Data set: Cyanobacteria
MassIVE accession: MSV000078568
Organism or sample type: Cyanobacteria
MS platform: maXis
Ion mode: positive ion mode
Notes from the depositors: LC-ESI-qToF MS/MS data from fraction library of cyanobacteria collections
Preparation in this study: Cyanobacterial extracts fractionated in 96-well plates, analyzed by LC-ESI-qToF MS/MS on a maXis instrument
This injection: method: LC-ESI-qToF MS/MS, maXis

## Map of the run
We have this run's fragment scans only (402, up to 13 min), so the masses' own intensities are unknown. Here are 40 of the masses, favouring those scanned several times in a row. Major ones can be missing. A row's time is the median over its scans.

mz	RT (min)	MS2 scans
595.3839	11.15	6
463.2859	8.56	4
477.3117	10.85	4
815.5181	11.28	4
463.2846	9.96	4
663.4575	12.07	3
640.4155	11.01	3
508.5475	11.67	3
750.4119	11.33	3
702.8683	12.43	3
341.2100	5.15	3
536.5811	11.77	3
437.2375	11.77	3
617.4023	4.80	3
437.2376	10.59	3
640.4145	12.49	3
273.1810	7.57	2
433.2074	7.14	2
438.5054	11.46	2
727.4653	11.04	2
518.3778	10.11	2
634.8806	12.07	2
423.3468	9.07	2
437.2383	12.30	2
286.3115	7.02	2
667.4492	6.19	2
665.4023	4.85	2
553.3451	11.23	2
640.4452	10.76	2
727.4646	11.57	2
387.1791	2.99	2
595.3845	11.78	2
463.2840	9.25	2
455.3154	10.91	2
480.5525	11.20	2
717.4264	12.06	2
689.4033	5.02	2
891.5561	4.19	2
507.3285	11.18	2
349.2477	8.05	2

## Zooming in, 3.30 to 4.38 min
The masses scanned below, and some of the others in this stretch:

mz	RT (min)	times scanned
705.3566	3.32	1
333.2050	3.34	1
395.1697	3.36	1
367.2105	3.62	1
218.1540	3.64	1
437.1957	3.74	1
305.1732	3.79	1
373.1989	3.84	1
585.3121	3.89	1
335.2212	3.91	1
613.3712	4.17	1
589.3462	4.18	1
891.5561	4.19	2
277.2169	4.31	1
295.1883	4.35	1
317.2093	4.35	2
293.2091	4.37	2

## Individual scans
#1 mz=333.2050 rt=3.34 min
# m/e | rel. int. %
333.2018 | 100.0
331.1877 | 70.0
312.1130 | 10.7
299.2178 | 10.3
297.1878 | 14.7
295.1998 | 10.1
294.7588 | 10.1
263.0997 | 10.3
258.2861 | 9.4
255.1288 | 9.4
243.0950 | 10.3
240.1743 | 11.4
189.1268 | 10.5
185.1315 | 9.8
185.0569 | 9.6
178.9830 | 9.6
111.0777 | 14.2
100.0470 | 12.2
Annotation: Best ion formula, uncertain: C20H29O4+. A better scan would help confirm this.

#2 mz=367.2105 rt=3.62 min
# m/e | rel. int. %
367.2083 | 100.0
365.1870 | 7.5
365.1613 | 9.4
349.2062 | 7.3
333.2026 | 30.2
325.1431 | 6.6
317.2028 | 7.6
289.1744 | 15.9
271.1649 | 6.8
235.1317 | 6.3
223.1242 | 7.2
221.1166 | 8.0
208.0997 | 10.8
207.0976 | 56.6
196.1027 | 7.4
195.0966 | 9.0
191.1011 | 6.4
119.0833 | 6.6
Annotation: Ion formula C18H32NaO6+; adduct and structure open. A better scan would help confirm this.

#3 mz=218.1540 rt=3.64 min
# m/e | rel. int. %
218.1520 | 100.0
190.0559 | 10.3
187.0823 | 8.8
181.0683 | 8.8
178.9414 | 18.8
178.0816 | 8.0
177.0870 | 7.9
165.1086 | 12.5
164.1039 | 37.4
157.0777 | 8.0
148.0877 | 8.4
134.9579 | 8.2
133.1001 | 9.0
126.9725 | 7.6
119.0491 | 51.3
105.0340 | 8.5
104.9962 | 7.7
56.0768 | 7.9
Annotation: Best ion formula, uncertain: C14H20NO+.

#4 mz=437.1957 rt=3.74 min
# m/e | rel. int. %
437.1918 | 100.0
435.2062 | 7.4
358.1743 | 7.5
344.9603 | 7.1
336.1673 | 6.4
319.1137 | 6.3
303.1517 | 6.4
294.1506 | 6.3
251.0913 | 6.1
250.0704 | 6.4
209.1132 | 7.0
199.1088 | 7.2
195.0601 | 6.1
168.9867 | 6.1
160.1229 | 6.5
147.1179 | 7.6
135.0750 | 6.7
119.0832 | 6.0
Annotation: Best ion formula, uncertain: C24H30NaO6+. Another ion of the same compound would help confirm this.

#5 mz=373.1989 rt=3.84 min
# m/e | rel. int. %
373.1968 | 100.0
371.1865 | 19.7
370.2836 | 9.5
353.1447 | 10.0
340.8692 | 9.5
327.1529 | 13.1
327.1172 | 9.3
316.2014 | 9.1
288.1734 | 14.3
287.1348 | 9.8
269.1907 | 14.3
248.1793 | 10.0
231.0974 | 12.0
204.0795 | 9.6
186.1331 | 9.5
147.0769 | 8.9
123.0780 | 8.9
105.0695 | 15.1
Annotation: Best ion formula, uncertain: C20H30NaO5+. A better scan would help confirm this.

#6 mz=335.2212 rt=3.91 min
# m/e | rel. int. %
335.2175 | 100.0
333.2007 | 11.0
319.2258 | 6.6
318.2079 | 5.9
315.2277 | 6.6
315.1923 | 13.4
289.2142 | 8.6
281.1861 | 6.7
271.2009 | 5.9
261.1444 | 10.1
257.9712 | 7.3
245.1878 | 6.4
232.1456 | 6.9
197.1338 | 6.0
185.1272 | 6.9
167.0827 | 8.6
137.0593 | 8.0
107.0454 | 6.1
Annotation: Best ion formula, uncertain: C20H31O4+.

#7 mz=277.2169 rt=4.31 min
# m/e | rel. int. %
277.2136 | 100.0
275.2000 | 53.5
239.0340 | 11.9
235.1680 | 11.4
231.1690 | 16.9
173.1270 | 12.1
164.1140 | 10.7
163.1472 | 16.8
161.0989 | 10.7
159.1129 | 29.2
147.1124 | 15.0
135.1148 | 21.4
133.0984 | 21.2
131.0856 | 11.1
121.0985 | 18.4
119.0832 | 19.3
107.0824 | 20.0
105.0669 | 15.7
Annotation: Best ion formula, uncertain: C18H29O2+. Some main peaks are unassigned, so the spectrum may be mixed.

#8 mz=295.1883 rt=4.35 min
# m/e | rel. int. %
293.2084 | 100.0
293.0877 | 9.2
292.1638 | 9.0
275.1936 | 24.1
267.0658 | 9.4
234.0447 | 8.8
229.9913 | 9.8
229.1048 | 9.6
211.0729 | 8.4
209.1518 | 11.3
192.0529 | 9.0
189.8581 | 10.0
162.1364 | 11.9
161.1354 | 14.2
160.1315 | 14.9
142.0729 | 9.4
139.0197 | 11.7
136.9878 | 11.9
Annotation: Best ion formula, uncertain: C17H27O4+. A better scan would help confirm this. Some main peaks are unassigned, so the spectrum may be mixed.

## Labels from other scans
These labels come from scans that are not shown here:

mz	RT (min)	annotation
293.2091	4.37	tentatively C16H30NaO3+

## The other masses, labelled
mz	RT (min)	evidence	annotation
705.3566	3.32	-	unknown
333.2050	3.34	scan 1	tentatively C20H29O4+
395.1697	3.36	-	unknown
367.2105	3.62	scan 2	probably C18H32NaO6+
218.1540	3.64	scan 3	tentatively C14H20NO+
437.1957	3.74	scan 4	tentatively C24H30NaO6+
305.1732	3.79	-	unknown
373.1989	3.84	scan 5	tentatively C20H30NaO5+
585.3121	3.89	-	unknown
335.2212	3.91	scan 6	tentatively C20H31O4+
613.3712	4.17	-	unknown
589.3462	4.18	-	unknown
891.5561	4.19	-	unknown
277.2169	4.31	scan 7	tentatively C18H29O2+ (the spectrum may be mixed)
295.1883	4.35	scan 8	tentatively C17H27O4+ (the spectrum may be mixed)
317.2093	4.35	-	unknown